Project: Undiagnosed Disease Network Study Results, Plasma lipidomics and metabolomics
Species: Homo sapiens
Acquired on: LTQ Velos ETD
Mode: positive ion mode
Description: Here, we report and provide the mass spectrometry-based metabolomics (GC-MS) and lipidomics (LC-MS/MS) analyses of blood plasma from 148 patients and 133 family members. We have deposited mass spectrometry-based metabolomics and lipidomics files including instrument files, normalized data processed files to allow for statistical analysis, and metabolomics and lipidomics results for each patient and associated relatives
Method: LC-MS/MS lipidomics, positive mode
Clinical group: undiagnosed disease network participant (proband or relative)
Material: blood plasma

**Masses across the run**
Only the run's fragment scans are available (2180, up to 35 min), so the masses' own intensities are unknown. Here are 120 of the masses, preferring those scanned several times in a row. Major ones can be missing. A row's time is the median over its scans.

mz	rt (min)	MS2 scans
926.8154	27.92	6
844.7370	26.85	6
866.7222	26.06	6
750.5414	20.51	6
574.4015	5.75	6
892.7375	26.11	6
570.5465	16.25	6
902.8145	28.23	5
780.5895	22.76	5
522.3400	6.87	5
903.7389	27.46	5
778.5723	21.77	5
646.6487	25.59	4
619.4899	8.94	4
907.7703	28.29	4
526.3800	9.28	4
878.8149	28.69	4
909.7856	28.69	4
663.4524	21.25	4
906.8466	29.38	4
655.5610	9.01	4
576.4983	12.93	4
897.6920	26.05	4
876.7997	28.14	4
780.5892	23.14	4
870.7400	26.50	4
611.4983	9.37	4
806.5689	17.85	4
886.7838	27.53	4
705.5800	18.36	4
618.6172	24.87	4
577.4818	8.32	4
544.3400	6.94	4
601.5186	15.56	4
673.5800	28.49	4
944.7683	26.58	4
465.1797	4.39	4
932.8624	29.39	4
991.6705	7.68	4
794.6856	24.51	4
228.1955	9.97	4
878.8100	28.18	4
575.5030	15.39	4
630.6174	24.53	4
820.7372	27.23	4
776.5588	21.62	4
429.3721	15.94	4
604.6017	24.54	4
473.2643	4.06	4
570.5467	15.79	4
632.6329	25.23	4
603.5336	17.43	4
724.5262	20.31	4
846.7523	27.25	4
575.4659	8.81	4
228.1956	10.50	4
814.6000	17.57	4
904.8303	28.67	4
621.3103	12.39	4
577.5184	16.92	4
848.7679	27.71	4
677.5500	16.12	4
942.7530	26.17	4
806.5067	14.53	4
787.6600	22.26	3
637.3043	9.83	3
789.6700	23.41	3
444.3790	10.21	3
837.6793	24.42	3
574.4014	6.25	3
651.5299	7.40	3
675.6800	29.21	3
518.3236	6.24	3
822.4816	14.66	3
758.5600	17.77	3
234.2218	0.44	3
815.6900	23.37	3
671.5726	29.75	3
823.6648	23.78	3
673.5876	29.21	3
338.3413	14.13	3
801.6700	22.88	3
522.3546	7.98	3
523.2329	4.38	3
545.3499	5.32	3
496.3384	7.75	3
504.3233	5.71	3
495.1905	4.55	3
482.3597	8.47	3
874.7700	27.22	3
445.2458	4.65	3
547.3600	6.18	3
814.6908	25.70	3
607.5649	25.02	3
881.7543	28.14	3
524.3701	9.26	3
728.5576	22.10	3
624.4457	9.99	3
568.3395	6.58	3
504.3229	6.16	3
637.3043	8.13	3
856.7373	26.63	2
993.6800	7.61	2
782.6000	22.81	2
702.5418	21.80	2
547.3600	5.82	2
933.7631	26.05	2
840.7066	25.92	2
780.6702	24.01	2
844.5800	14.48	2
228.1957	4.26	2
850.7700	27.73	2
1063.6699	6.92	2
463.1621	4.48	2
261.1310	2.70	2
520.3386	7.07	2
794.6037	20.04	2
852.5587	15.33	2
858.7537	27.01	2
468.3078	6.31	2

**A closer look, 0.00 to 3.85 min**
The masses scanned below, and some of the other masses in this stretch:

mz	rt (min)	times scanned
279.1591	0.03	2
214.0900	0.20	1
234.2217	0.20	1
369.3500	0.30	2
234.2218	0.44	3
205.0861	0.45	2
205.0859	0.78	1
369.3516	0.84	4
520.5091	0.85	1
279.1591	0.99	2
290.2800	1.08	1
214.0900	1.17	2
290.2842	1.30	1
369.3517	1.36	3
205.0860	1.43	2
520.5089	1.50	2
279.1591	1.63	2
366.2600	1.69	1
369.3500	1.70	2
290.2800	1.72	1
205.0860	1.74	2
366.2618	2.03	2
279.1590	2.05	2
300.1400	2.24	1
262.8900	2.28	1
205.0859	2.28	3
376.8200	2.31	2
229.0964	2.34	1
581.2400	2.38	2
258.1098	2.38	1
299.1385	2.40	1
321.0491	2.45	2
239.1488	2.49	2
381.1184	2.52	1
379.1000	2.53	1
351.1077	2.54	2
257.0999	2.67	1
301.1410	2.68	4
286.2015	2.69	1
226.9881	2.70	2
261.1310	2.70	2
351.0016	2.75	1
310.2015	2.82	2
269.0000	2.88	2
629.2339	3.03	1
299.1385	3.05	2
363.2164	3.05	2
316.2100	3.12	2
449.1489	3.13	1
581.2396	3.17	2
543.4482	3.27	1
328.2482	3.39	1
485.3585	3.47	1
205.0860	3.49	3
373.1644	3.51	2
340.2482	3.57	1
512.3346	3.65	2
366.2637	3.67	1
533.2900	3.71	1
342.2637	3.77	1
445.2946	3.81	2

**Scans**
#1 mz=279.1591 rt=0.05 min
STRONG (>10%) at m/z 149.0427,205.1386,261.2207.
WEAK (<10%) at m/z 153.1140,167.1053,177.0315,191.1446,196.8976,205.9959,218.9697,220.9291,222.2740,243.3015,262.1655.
The ion is C16H23O4+. A better scan would help confirm this. Much of the strong signal is not assigned to this ion.

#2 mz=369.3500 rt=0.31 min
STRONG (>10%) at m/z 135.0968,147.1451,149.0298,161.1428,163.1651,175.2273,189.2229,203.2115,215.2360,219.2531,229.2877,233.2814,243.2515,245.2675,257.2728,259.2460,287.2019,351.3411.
The ion is C27H45+. A better scan would help confirm this. Much of the strong signal is not assigned to this ion.

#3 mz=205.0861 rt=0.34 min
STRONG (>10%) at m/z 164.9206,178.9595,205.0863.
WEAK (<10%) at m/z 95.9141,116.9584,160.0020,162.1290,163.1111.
Reads as inorganic or metal-containing ion. A better scan would help confirm this.

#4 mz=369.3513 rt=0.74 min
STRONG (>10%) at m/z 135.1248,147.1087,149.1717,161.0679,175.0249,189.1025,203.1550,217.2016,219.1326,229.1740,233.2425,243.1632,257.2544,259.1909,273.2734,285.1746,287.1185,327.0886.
The ion is C27H45+. A better scan would help confirm this. Much of the strong signal is not assigned to this ion.

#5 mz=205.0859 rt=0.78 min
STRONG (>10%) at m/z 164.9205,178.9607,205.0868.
Reads as inorganic or metal-containing ion.

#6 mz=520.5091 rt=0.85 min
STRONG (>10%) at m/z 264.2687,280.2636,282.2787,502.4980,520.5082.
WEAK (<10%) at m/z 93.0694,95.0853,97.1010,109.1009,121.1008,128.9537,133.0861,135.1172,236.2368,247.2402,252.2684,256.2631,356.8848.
ceramide; Cer 18:1;O2/16:0; C34H67NO3; [M+H-H2O]+.
Peak formulas, by exact mass:
m/z 121.1008 C9H13+
m/z 135.1172 C10H15+
m/z 252.2684 C17H34N+
m/z 256.2631 C16H34NO+
m/z 264.2687 C18H34N+
m/z 280.2636 C18H34NO+
m/z 282.2787 C18H36NO+
m/z 502.4980 C34H64NO+ loss of H2O
m/z 520.5082 precursor

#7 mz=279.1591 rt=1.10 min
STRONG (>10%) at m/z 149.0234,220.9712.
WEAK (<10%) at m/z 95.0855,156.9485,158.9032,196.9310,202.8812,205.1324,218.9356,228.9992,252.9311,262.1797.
C16H23O4+; most likely C16H22O4 as [M+H]+. No structure assigned.
Peak formulas, by exact mass:
m/z 95.0855 C7H11+ loss of C9H12O4
m/z 149.0234 C8H5O3+ loss of C8H18O

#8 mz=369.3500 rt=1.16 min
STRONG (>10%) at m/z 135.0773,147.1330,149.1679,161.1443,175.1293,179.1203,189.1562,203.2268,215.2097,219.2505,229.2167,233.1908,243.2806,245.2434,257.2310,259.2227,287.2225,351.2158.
Ion formula probably C27H45+. A better scan would help confirm this. Much of the strong signal is not assigned to this ion.

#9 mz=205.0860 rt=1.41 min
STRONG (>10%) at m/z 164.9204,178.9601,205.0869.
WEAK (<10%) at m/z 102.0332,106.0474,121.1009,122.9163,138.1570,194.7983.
Reads as inorganic or metal-containing ion. A better scan would help confirm this.

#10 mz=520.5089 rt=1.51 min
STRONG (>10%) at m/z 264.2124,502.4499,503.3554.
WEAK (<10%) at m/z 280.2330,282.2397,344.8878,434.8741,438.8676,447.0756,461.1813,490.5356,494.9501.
The ion is C34H66NO2+. A better scan would help confirm this. Much of the strong signal is not assigned to this ion.

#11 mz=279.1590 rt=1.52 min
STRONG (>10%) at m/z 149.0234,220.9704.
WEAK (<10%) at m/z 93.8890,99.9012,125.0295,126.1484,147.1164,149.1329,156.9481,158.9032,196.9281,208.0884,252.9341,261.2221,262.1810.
C16H23O4+; most likely C16H22O4 as [M+H]+. No structure assigned.
Peak formulas, by exact mass:
m/z 147.1164 C11H15+ loss of C5H8O4
m/z 149.0234 C8H5O3+ loss of C8H18O
m/z 149.1329 C11H17+ loss of C5H6O4

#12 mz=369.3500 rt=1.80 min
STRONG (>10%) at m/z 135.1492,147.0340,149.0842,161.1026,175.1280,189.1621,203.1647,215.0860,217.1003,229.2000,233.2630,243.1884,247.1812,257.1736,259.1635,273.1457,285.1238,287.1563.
Ion formula probably C27H45+. A better scan would help confirm this. Much of the strong signal is not assigned to this ion.

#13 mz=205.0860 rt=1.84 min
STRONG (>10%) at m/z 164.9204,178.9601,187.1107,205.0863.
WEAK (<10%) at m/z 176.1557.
Reads as inorganic or metal-containing ion. A better scan would help confirm this.

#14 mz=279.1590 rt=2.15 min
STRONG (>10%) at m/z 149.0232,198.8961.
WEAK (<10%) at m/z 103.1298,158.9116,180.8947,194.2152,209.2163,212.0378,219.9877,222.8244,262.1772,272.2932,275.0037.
C16H23O4+; most likely C16H22O4 as [M+H]+. No structure assigned. Class: Benzene and substituted derivatives.
Peak formulas, by exact mass:
m/z 149.0232 C8H5O3+ loss of C8H18O

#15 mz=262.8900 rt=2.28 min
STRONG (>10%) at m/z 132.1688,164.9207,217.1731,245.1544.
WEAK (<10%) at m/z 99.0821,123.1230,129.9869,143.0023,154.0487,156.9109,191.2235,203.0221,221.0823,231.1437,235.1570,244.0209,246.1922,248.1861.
Reads as inorganic or metal-containing ion. A better scan would help confirm this.

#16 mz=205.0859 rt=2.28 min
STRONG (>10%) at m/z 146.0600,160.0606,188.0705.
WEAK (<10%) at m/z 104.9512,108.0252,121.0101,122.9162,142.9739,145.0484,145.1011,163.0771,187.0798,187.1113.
Ion formula probably C12H13O3+. A better scan would help confirm this.

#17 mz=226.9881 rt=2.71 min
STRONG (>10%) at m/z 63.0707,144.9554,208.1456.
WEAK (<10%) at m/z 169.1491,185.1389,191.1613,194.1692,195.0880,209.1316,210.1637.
Likely salt cluster ion: C4H7O5Na4+. A better scan would help confirm this.

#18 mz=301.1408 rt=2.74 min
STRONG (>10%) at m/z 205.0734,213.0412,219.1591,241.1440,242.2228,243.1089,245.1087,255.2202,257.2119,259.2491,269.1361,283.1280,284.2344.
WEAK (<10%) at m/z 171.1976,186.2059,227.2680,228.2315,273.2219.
The ion is C16H22NaO4+. This ion alone may not settle the call. Much of the strong signal is not assigned to this ion.

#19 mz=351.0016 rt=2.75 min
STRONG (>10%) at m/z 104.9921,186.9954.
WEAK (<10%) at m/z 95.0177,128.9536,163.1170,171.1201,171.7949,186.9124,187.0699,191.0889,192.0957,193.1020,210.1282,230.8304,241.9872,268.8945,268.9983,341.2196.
Likely salt cluster ion: C8H12O8Na5+.

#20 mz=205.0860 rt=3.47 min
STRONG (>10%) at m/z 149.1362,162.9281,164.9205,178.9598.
Ion formula probably C12H13O3+. A better scan would help confirm this.

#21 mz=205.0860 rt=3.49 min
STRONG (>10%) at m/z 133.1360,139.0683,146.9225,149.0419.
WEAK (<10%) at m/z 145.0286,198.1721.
Ion formula probably C12H13O3+. A better scan would help confirm this. Much of the strong signal is not assigned to this ion.

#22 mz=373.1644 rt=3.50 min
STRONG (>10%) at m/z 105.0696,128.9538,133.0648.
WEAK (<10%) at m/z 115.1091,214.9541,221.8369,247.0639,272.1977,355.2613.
Fragments with one fitting formula: 105.0696 C8H9+. Candidate ion formulas, none certain: C21H25O6+, score 0.49.

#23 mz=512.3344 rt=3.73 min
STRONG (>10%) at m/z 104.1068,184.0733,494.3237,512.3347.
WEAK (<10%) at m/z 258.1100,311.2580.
Tentatively the lipid LPC 16:0;O (C24H50NO8P, [M+H]+).
Peak formulas, by exact mass:
m/z 104.1068 C5H14NO+
m/z 184.0733 C5H15NO4P+
m/z 494.3237 C24H49NO7P+ loss of H2O
m/z 512.3347 precursor

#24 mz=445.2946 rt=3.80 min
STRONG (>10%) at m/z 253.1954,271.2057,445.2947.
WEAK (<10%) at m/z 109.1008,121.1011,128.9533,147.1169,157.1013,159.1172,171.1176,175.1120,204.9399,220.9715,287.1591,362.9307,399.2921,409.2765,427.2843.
The ion is C27H41O5+. Class: Steroids and steroid derivatives.
Peak formulas, by exact mass:
m/z 253.1954 C19H25+ loss of C8H16O5
m/z 271.2057 C19H27O+ loss of C8H14O4
m/z 445.2947 precursor

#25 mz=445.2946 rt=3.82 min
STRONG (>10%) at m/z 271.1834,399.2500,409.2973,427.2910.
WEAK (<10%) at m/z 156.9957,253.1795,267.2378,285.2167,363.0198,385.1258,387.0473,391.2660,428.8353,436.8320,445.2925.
The ion is C27H41O5+. A better scan would help confirm this. Much of the strong signal is not assigned to this ion.

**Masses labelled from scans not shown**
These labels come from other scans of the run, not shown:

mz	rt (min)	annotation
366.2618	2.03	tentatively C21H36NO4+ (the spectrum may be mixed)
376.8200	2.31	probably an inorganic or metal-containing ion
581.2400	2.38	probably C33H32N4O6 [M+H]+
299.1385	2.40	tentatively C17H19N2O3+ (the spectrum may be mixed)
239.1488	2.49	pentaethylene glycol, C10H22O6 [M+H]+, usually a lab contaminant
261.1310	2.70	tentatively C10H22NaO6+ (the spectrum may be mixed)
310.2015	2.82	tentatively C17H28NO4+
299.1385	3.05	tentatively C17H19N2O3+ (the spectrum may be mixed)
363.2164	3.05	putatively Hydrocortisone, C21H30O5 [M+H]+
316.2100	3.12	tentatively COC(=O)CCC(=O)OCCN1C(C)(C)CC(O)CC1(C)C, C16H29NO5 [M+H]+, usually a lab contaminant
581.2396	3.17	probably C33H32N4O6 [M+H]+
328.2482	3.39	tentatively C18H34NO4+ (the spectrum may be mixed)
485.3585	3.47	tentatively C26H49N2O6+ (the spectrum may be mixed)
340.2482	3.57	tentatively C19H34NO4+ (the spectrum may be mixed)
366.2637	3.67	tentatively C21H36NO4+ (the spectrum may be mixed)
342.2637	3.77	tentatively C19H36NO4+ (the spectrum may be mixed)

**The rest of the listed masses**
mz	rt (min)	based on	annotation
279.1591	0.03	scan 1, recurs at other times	probably C16H23O4+ (the spectrum may be mixed) (perhaps background, or a peak's tail)
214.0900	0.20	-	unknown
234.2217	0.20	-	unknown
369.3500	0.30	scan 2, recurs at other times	probably C27H45+ (the spectrum may be mixed) (perhaps background, or a peak's tail)
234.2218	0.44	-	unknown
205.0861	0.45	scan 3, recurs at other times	probably an inorganic or metal-containing ion (perhaps background, or a peak's tail)
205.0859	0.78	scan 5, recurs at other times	probably an inorganic or metal-containing ion (perhaps background, or a peak's tail)
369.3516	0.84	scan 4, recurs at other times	probably C27H45+ (the spectrum may be mixed) (perhaps background, or a peak's tail)
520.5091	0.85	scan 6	Cer 18:1;O2/16:0, C34H67NO3 [M+H-H2O]+
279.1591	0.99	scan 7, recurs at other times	probably C16H22O4 [M+H]+ (perhaps background, or a peak's tail)
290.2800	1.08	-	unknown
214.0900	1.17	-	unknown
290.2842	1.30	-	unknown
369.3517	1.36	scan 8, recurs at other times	tentatively C27H45+ (the spectrum may be mixed) (perhaps background, or a peak's tail)
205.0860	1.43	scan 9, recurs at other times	probably an inorganic or metal-containing ion (perhaps background, or a peak's tail)
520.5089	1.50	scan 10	probably C34H66NO2+ (the spectrum may be mixed)
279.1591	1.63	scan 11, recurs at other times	probably C16H22O4 [M+H]+ (perhaps background, or a peak's tail)
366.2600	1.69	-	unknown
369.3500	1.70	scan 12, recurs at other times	tentatively C27H45+ (the spectrum may be mixed) (perhaps background, or a peak's tail)
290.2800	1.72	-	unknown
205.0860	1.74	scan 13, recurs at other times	probably an inorganic or metal-containing ion (perhaps background, or a peak's tail)
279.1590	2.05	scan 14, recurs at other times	probably C16H22O4 [M+H]+ (perhaps background, or a peak's tail)
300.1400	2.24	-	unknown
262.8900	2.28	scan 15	probably an inorganic or metal-containing ion
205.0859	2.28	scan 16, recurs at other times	tentatively C12H13O3+ (perhaps background, or a peak's tail)
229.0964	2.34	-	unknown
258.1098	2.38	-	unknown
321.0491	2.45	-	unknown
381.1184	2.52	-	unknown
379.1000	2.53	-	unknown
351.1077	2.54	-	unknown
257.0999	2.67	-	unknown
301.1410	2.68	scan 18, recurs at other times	probably C16H22NaO4+ (the spectrum may be mixed) (perhaps background, or a peak's tail)
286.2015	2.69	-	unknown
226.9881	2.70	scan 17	probably a salt cluster ion
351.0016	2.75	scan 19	probably a salt cluster ion
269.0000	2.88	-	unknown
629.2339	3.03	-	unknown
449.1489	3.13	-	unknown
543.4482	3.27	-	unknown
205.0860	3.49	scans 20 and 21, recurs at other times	tentatively C12H13O3+ (perhaps background, or a peak's tail)
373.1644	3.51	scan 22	unknown
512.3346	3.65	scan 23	tentatively LPC 16:0;O, C24H50NO8P [M+H]+
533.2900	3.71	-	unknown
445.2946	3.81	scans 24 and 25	C27H41O5+